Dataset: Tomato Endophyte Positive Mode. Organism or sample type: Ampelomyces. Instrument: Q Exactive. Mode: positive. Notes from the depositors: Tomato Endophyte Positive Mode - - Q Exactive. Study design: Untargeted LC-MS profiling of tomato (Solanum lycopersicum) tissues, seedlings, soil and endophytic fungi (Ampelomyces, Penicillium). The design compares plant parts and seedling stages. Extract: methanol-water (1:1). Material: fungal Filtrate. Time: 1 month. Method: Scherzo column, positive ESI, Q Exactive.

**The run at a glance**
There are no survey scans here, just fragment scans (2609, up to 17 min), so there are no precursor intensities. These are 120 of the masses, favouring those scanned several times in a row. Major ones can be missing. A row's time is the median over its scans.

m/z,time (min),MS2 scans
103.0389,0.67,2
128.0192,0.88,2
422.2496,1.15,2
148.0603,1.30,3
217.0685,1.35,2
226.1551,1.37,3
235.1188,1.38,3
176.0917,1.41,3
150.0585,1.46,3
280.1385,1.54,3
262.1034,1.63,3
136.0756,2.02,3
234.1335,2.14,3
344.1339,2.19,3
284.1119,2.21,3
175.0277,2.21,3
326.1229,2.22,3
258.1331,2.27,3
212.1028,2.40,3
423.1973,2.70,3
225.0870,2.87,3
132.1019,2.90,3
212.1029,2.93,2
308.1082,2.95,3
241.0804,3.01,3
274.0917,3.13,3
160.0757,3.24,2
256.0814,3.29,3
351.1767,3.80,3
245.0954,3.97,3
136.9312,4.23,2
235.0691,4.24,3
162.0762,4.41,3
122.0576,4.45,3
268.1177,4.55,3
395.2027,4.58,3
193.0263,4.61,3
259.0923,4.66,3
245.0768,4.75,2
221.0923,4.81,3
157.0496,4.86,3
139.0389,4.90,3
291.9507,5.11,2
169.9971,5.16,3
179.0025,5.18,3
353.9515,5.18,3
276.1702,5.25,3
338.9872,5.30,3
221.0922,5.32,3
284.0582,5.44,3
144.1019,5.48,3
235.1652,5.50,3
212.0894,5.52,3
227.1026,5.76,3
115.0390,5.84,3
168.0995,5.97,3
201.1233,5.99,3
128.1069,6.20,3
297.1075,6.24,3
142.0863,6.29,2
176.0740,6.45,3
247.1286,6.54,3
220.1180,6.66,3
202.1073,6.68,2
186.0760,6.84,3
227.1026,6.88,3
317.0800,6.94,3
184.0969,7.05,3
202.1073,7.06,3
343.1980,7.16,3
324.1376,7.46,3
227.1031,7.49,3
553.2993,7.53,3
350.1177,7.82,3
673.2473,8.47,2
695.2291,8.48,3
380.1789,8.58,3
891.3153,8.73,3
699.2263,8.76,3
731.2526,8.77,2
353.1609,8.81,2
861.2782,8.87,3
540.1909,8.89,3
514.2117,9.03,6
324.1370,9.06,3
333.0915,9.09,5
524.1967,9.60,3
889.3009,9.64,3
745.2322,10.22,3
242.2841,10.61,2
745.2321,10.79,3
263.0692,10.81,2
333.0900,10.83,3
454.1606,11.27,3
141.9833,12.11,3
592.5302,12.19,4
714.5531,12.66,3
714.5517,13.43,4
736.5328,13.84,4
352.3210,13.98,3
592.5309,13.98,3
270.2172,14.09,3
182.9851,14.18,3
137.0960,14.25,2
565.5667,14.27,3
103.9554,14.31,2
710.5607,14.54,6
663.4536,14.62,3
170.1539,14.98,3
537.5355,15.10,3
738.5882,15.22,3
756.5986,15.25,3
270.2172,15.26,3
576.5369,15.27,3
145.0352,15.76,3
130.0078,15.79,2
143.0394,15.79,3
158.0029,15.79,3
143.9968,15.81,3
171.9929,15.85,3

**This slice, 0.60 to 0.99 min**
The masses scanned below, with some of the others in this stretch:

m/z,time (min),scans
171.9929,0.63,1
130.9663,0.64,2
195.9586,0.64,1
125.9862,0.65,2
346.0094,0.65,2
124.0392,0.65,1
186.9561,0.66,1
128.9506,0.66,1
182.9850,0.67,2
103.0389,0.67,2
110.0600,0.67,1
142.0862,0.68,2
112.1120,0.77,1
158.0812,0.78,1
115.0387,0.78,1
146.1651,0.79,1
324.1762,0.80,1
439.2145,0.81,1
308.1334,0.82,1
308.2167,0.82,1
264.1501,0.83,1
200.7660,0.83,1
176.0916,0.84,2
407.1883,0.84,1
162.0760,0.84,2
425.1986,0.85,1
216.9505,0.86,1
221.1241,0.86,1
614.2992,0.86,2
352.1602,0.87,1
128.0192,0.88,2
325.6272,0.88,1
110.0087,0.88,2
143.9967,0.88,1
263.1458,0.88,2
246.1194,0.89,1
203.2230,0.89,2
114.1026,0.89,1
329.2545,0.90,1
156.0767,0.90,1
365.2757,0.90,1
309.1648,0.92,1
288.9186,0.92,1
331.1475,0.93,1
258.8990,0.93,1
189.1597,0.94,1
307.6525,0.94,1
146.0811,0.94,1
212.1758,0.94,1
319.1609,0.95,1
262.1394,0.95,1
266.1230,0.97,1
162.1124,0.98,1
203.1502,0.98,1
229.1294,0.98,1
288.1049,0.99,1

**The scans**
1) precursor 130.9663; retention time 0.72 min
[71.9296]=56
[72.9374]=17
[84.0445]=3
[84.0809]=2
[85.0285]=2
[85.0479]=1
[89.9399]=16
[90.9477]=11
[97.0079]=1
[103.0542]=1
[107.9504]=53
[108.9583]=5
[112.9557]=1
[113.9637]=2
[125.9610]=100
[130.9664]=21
Likely inorganic or metal-containing ion. Confidence 0.80.

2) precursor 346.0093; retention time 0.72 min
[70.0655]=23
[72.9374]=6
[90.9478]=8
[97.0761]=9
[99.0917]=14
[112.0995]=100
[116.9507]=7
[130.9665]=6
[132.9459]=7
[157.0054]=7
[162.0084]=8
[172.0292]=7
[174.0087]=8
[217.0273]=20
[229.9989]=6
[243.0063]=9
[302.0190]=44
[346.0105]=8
Losses from the precursor: CO2 to 302.0190. Small ions: 99.0917 C5H11N2+, 97.0761 C5H9N2+, 70.0655 C4H8N+. Commonly read as 70.0655 (proline immonium), though other structures fit. Formula: undetermined. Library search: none.

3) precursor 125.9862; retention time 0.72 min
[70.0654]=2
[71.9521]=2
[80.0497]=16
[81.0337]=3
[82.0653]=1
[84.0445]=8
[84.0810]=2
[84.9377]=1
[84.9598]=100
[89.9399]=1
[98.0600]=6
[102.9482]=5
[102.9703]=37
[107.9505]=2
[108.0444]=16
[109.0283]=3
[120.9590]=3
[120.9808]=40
Reads as calcium adduct ion (CaC3H4NO2+). Confidence 0.65.

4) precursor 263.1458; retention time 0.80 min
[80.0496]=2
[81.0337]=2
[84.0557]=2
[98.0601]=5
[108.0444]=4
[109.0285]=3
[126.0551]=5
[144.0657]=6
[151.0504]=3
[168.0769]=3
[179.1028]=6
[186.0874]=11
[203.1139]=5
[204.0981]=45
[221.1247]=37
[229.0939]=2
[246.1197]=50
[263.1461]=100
Tentatively Streptidine, NC(N)=NC1C(O)C(O)C(O)C(N=C(N)N)C1O (C8H18N6O4, [M+H]+). Confidence 0.54. Class: Organooxygen compounds.
Structure candidates for C8H18N6O4 [M+H]+, most likely first: 0.54 Streptidine, NC(N)=NC1C(O)C(O)C(O)C(N=C(N)N)C1O | 0.05 NN=CNC1C(O)C(O)C(O)C(N=C(N)N)C1O | 0.41 something else
Peak formulas, by exact mass: 263.1461 C8H19N6O4+ precursor | 246.1197 C8H16N5O4+ (loss of NH3) | 221.1247 C7H17N4O4+ (loss of CH2N2) | 204.0981 C7H14N3O4+ (loss of CH5N3) | 203.1139 C7H15N4O3+ (loss of CH4N2O) | 186.0874 C7H12N3O3+ (loss of CH7N3O) | 179.1028 C6H15N2O4+ (loss of C2H4N4) | 168.0769 C7H10N3O2+ | 98.0601 C5H8NO+ (loss of C3H11N5O3) | 84.0557 C3H6N3+ (loss of C5H13N3O4)

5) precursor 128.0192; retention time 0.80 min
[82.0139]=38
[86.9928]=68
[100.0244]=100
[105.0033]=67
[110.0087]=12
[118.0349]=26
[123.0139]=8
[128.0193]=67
Reads as magnesium adduct ion (MgC3H6NO3+). Confidence 0.73.

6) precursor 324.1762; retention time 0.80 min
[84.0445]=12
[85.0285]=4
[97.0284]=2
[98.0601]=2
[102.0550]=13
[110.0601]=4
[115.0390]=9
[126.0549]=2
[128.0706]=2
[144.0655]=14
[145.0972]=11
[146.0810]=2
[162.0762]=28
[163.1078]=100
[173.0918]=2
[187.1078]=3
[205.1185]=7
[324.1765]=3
Ion C12H26N3O7+, likely [M+H]+ of C12H25N3O7; structure open. Confidence 0.99.
Structure candidates for C12H25N3O7 [M+H]+, most likely first: 0.27 4-O-(6-Amino-6-deoxy-glucopyranosyl)-2-deoxy-streptamine, NCC1OC(OC2C(N)CC(N)C(O)C2O)C(O)C(O)C1O | 0.21 Paromamine, NC1CC(N)C(OC2OC(CO)C(O)C(O)C2N)C(O)C1O | 0.10 Tobramycin, fragment AB or degraded, NC1CC(N)C(OC2OC(CO)C(O)C(N)C2O)C(O)C1O | 0.42 something else
Peak formulas, by exact mass: 324.1765 C12H26N3O7+ precursor | 205.1185 C8H17N2O4+ (loss of C4H9NO3) | 163.1078 C6H15N2O3+ (loss of C6H11NO4) | 162.0762 C6H12NO4+ (loss of C6H14N2O3) | 145.0972 C6H13N2O2+ (loss of C6H13NO5) | 144.0655 C6H10NO3+ (loss of C6H16N2O4) | 115.0390 C5H7O3+ | 102.0550 C4H8NO2+ | 84.0445 C4H6NO+

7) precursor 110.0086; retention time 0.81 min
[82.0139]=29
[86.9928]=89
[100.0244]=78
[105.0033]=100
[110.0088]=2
Reads as magnesium adduct ion (MgC3H4NO2+). Confidence 0.96.

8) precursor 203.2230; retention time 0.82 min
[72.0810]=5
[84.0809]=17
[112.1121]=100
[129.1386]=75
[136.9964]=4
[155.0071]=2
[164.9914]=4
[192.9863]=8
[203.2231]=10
[M+H]+ of C10H26N4: Spermine, NCCCNCCCCNCCCN. Some main peaks are unassigned, so the spectrum may be mixed.

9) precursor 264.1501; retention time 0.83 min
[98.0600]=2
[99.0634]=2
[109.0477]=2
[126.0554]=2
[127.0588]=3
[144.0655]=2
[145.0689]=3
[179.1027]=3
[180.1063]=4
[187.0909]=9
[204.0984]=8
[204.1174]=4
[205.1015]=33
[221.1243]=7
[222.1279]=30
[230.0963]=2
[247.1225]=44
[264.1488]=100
Ion formula probably C8H19N6O4+. What was isolated is the M+1 isotope of that ion.

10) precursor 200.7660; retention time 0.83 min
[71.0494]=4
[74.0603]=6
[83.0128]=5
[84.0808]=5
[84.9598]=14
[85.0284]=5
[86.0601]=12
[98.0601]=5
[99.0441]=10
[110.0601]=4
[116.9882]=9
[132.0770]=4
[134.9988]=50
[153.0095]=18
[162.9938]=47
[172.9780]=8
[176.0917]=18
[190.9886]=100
Formula: undetermined. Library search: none.

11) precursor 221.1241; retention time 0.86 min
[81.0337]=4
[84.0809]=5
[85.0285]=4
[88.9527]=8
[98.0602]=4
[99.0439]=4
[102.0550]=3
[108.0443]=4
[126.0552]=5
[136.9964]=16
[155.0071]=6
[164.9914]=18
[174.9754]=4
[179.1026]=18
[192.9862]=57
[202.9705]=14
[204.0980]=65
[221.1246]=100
Tentatively 1D-3-amino-1-guanidino-1,3-dideoxy-scyllo-inositol, N=C(N)NC1C(O)C(N)C(O)C(O)C1O or a related isomer (C7H16N4O4, [M+H]+).

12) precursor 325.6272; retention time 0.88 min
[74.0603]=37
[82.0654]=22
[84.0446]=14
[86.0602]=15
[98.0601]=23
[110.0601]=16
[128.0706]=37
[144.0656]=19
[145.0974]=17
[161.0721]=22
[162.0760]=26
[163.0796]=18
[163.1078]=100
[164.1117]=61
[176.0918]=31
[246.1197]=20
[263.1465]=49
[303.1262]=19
Small ions: 110.0601 C6H8NO+, 98.0601 C5H8NO+, 86.0602 C4H8NO+, 84.0446 C4H6NO+, 82.0654 C5H8N+, 74.0603 C3H8NO+. Formula: undetermined. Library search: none.

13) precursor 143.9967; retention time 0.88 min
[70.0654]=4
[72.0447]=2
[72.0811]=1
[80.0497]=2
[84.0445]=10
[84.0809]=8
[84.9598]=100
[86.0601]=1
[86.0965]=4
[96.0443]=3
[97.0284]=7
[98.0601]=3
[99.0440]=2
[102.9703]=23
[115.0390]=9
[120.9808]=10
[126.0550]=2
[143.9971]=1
Likely inorganic or metal-containing ion. Confidence 0.80.

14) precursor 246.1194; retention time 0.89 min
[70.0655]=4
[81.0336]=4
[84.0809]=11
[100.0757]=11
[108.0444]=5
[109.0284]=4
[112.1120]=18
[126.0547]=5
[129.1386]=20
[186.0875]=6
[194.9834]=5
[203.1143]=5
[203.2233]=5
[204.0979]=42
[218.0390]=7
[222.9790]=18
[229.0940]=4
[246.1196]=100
Comes out with scan 4, and the two masses fit one molecule, C8H18N6O4, as [M+H]+ there and [M+H-NH3]+ here. Going by this scan only: Losses from the precursor: HNCO to 203.1143. Small ions: 126.0547 C6H8NO2+, 112.1120 C7H14N+, 109.0284 C6H5O2+, 108.0444 C6H6NO+, 100.0757 C5H10NO+, 81.0336 C5H5O+. Formula: undetermined. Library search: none.

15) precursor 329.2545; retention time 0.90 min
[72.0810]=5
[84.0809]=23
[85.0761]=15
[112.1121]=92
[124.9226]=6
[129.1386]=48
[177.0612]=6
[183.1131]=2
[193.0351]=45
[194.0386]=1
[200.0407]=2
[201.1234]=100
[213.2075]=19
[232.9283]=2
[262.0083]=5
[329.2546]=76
Ion formula probably C16H33N4O3+. Confidence 0.59.
Peak formulas, by exact mass: 329.2546 C16H33N4O3+ precursor | 213.2075 C11H25N4+ (loss of C5H8O3) | 201.1234 C9H17N2O3+ (loss of C7H16N2) | 129.1386 C7H17N2+ | 112.1121 C7H14N+ | 85.0761 C4H9N2+ | 84.0809 C5H10N+ | 72.0810 C4H10N+

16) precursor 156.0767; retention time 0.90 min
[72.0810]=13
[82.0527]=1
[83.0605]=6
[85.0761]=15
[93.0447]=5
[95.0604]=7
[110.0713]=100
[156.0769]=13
Putatively histidine (C6H9N3O2, [M+H]+): c1(CC(N)C(=O)O)cnc[nH]1.
Peak formulas, by exact mass: 156.0769 C6H10N3O2+ precursor | 110.0713 C5H8N3+ histidine immonium | 95.0604 C5H7N2+ (loss of CH3NO2) | 93.0447 C5H5N2+ (loss of CH5NO2) | 83.0605 C4H7N2+ (loss of C2H3NO2)

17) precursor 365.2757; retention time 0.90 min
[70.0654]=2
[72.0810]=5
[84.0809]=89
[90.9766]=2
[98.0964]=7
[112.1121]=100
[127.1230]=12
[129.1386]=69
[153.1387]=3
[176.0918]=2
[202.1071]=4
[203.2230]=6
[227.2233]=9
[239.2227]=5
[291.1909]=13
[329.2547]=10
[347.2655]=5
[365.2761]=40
Ion C16H37N4O5+, likely [M+H]+ of C16H36N4O5; structure open. Confidence 0.99.
Peak formulas, by exact mass: 365.2761 C16H37N4O5+ precursor | 347.2655 C16H35N4O4+ (loss of H2O) | 329.2547 C16H33N4O3+ (loss of 2 H2O) | 291.1909 C13H27N2O5+ (loss of C3H10N2) | 239.2227 C13H27N4+ | 227.2233 C12H27N4+ (loss of C4H10O5) | 203.2230 C10H27N4+ (loss of C6H10O5) | 129.1386 C7H17N2+ | 127.1230 C7H15N2+ | 112.1121 C7H14N+ | 98.0964 C6H12N+ | 84.0809 C5H10N+ | 72.0810 C4H10N+

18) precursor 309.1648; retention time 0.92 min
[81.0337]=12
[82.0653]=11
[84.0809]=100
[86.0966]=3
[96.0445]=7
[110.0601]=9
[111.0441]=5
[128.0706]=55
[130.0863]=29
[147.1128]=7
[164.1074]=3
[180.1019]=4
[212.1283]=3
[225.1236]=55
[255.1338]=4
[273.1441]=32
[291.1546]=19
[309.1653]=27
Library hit: fructosyl-lysine; C12H24N2O7; [M+H]+; OCC(O)C(O)C(O)C(=O)CNCCCCC(N)C(=O)O.
Peak formulas, by exact mass: 309.1653 C12H25N2O7+ precursor | 291.1546 C12H23N2O6+ (loss of H2O) | 273.1441 C12H21N2O5+ (loss of 2 H2O) | 255.1338 C12H19N2O4+ (loss of 3 H2O) | 225.1236 C11H17N2O3+ | 212.1283 C11H18NO3+ | 180.1019 C10H14NO2+ | 164.1074 C10H14NO+ | 147.1128 C6H15N2O2+ (loss of C6H10O5) | 130.0863 C6H12NO2+ (loss of C6H13NO5) | 128.0706 C6H10NO2+ (loss of C6H15NO5) | 111.0441 C6H7O2+ | 110.0601 C6H8NO+ | 96.0445 C5H6NO+ | 86.0966 C5H12N+ | 84.0809 C5H10N+ | 82.0653 C5H8N+ | 81.0337 C5H5O+

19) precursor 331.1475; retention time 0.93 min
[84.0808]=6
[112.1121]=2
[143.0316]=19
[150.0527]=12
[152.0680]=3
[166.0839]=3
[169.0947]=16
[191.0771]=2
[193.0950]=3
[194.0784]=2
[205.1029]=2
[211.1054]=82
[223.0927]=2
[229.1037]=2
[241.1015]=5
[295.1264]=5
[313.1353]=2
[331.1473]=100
Elutes with scan 18, and the two masses fit one molecule, C12H24N2O7, as [M+H]+ there and [M+Na]+ here. That would make the ion C12H24N2NaO7+.
Structure candidates for C12H24N2O7 [M+Na]+, most likely first: 0.16 NC(CCCCNC(C=O)C(O)C(O)C(O)CO)C(=O)O | 0.08 NC(CCCCNC1OC(CO)C(O)C(O)C1O)C(=O)O | 0.05 NCCCCC(NC(C=O)C(O)C(O)C(O)CO)C(=O)O (in silico) | 0.03 Glucoselysine, NC(CCCCNC1C(O)OC(CO)C(O)C1O)C(=O)O | 0.68 something else
Peak formulas, by exact mass: 331.1473 C12H24N2NaO7+ precursor | 211.1054 C8H16N2NaO3+ (loss of C4H8O4) | 169.0947 C6H14N2NaO2+ (loss of C6H10O5) | 166.0839 C7H13NNaO2+ (loss of C5H11NO5) | 150.0527 C6H9NNaO2+ (loss of C6H15NO5) | 143.0316 C4H8NaO4+ (loss of C8H16N2O3) | 84.0808 C5H10N+

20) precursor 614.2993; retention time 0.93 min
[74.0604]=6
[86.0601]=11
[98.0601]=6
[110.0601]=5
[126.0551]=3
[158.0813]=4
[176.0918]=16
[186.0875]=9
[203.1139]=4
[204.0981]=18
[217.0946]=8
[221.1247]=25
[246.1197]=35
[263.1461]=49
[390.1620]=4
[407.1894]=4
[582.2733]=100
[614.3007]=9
Losses from the precursor: CH4O to 582.2733. Small ions: 110.0601 C6H8NO+, 98.0601 C5H8NO+, 86.0601 C4H8NO+, 74.0604 C3H8NO+. Formula: undetermined. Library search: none.

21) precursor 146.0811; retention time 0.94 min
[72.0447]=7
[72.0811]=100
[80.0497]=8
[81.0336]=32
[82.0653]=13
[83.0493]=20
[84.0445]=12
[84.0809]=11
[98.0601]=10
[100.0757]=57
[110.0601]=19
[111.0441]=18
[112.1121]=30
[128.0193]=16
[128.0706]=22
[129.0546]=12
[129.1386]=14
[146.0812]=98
Ion C6H12NO3+, likely [M+H]+ of C6H11NO3; structure open. Confidence 0.83.
Peak formulas, by exact mass: 146.0812 C6H12NO3+ precursor | 129.0546 C6H9O3+ (loss of NH3) | 128.0706 C6H10NO2+ (loss of H2O) | 111.0441 C6H7O2+ (loss of H2O + NH3) | 110.0601 C6H8NO+ (loss of 2 H2O) | 100.0757 C5H10NO+ (loss of CH2O2) | 98.0601 C5H8NO+ (loss of CH4O2) | 84.0809 C5H10N+ (loss of CH2O3) | 84.0445 C4H6NO+ (loss of C2H6O2) | 83.0493 C5H7O+ (loss of CH5NO2) | 82.0653 C5H8N+ (loss of CH2O2 + H2O) | 81.0336 C5H5O+ | 80.0497 C5H6N+ | 72.0811 C4H10N+ (loss of C2H2O3) | 72.0447 C3H6NO+ (loss of C3H6O2)

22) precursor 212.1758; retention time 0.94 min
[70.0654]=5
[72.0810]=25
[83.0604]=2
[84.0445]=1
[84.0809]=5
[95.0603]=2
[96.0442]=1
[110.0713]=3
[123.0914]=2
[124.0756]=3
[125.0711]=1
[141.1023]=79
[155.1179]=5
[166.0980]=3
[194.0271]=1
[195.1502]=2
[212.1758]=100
Ion C11H22N3O+, likely [M+H]+ of C11H21N3O; structure open. Confidence 0.71.
Peak formulas, by exact mass: 212.1758 C11H22N3O+ precursor | 155.1179 C8H15N2O+ (loss of C3H7N) | 141.1023 C7H13N2O+ (loss of C4H9N) | 84.0809 C5H10N+ (loss of C6H12N2O) | 72.0810 C4H10N+ (loss of C7H12N2O) | 70.0654 C4H8N+ (loss of C7H14N2O)

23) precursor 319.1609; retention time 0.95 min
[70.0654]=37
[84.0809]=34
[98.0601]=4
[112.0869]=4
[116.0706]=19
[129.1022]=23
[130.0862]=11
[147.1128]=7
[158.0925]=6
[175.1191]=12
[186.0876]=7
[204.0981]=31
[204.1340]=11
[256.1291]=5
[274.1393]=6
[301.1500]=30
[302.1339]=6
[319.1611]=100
Ion C12H23N4O6+, likely [M+H]+ of C12H22N4O6; structure open. Confidence 0.84. Class: Carboxylic acids and derivatives.
Structure candidates for C12H22N4O6 [M+H]+, most likely first: 0.32 Imidazolone A, NC(CCCN=C1NC(=O)C(CC(O)C(O)CO)N1)C(=O)O | 0.09 NC1=NC(CC(O)C(O)CO)C(=O)N1CCCC(N)C(=O)O | 0.07 N=C1NC(=O)C(CC(O)C(O)CO)N1CCCC(N)C(=O)O | 0.04 CC1(O)NC(=NCCCC(N)C(=O)O)NC(C)(C(=O)O)C1O | 0.48 something else
Peak formulas, by exact mass: 319.1611 C12H23N4O6+ precursor | 302.1339 C12H20N3O6+ (loss of NH3) | 301.1500 C12H21N4O5+ (loss of H2O) | 274.1393 C11H20N3O5+ (loss of CH3NO) | 256.1291 C11H18N3O4+ (loss of CH5NO2) | 204.1340 C8H18N3O3+ (loss of C4H5NO3) | 204.0981 C7H14N3O4+ (loss of C5H9NO2) | 186.0876 C7H12N3O3+ (loss of C5H11NO3) | 175.1191 C6H15N4O2+ (loss of C6H8O4) | 158.0925 C6H12N3O2+ (loss of C6H11NO4) | 147.1128 C6H15N2O2+ (loss of C6H8N2O4) | 130.0862 C6H12NO2+ (loss of C6H11N3O4) | 129.1022 C6H13N2O+ (loss of C6H10N2O5) | 116.0706 C5H10NO2+ | 112.0869 C5H10N3+ | 98.0601 C5H8NO+ | 84.0809 C5H10N+ | 70.0654 C4H8N+

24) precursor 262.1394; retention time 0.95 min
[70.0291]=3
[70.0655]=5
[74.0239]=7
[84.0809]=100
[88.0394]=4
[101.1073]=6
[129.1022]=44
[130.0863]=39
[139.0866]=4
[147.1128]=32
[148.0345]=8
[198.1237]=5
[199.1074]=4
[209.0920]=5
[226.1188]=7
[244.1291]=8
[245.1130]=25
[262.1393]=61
Ion C10H20N3O5+, likely [M+H]+ of C10H19N3O5; structure open. Confidence 0.97.
Structure candidates for C10H19N3O5 [M+H]+, most likely first: 0.48 Aspartylysine, NCCCCC(NC(=O)CC(N)C(=O)O)C(=O)O | 0.03 Alpha-Aspartyl-lysine, NCCCCC(NC(=O)C(N)CC(=O)O)C(=O)O | 0.49 something else
Peak formulas, by exact mass: 262.1393 C10H20N3O5+ precursor | 245.1130 C10H17N2O5+ (loss of NH3) | 244.1291 C10H18N3O4+ (loss of H2O) | 226.1188 C10H16N3O3+ (loss of 2 H2O) | 209.0920 C10H13N2O3+ (loss of 2 H2O + NH3) | 199.1074 C9H15N2O3+ (loss of CH5NO2) | 198.1237 C9H16N3O2+ (loss of CH2O2 + H2O) | 148.0345 C3H6N3O4+ (loss of C7H14O) | 147.1128 C6H15N2O2+ (loss of C4H5NO3) | 139.0866 C7H11N2O+ (loss of C3H9NO4) | 130.0863 C6H12NO2+ (loss of C4H8N2O3) | 129.1022 C6H13N2O+ (loss of C4H7NO4) | 101.1073 C5H13N2+ (loss of C5H7NO5) | 84.0809 C5H10N+ (loss of C5H10N2O5) | 74.0239 C2H4NO2+ (loss of C8H16N2O3) | 70.0655 C4H8N+ (loss of C6H12N2O5)

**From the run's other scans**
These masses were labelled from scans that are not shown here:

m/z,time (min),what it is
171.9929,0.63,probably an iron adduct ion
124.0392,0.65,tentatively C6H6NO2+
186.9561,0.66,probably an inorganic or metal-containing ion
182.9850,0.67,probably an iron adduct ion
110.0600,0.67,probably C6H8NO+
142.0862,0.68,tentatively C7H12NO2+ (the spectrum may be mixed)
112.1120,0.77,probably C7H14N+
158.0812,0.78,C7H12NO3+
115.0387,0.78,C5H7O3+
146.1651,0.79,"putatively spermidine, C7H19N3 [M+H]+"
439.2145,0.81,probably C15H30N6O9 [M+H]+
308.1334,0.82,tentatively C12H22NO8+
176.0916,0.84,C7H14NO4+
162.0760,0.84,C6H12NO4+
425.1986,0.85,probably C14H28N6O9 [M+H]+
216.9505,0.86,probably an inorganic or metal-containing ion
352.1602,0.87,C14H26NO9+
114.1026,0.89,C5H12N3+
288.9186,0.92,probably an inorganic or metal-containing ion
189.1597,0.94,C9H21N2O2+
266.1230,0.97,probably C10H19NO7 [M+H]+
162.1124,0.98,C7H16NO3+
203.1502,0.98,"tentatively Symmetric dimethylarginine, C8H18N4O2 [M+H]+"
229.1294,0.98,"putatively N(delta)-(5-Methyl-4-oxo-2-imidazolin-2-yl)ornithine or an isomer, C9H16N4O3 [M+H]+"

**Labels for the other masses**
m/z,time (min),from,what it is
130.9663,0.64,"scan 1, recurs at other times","probably an inorganic or metal-containing ion (perhaps background, or a peak's tail)"
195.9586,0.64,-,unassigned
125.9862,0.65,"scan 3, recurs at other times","probably a calcium adduct ion (perhaps background, or a peak's tail)"
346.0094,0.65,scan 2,unassigned
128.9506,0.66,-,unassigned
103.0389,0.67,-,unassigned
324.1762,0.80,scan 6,probably C12H25N3O7 [M+H]+
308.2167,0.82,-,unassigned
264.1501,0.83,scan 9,perhaps an isotope peak of C8H19N6O4+
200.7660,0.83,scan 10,unassigned
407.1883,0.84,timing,probably [M+H-H2O]+ of the molecule that gives 425.1986 (C14H28N6O9)
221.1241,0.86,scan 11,"tentatively 1D-3-amino-1-guanidino-1,3-dideoxy-scyllo-inositol or an isomer, C7H16N4O4 [M+H]+"
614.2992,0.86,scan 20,unassigned
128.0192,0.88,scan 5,probably a magnesium adduct ion
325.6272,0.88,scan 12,unassigned
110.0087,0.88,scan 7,probably a magnesium adduct ion
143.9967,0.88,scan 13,probably an inorganic or metal-containing ion
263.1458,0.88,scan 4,"tentatively Streptidine, C8H18N6O4 [M+H]+"
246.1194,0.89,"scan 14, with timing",probably [M+H-NH3]+ of the molecule that gives 263.1458 (tentatively Streptidine)
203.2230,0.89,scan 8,"likely Spermine, C10H26N4 [M+H]+ (the spectrum may be mixed)"
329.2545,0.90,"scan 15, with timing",probably [M+H-2H2O]+ of the molecule that gives 365.2757 (C16H36N4O5)
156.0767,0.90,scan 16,"putatively histidine, C6H9N3O2 [M+H]+"
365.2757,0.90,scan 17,probably C16H36N4O5 [M+H]+
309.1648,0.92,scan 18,"putatively fructosyl-lysine, C12H24N2O7 [M+H]+"
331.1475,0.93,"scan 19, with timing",probably [M+Na]+ of the molecule that gives 309.1648 (putatively fructosyl-lysine)
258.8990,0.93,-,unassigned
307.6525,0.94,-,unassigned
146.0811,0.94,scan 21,probably C6H11NO3 [M+H]+
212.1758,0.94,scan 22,probably C11H21N3O [M+H]+
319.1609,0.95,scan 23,probably C12H22N4O6 [M+H]+
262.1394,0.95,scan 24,probably C10H19N3O5 [M+H]+
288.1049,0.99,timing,probably [M+Na]+ of the molecule that gives 266.1230 (C10H19NO7)

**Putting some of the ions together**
- At 0.85 min, 2 masses probably come from one molecule, C14H28N6O9: 425.1986 [M+H]+ and 407.1883 [M+H-H2O]+.
- At 0.88 min, 2 masses probably come from one molecule, tentatively Streptidine (C8H18N6O4): 263.1458 [M+H]+ and 246.1194 [M+H-NH3]+.
- At 0.90 min, 2 masses probably come from one molecule, C16H36N4O5: 365.2757 [M+H]+ and 329.2545 [M+H-2H2O]+.
- At 0.92 min, 2 masses probably come from one molecule, putatively fructosyl-lysine (C12H24N2O7): 309.1648 [M+H]+ and 331.1475 [M+Na]+.
- At 0.97 min, 2 masses probably come from one molecule, C10H19NO7: 266.1230 [M+H]+ and 288.1049 [M+Na]+.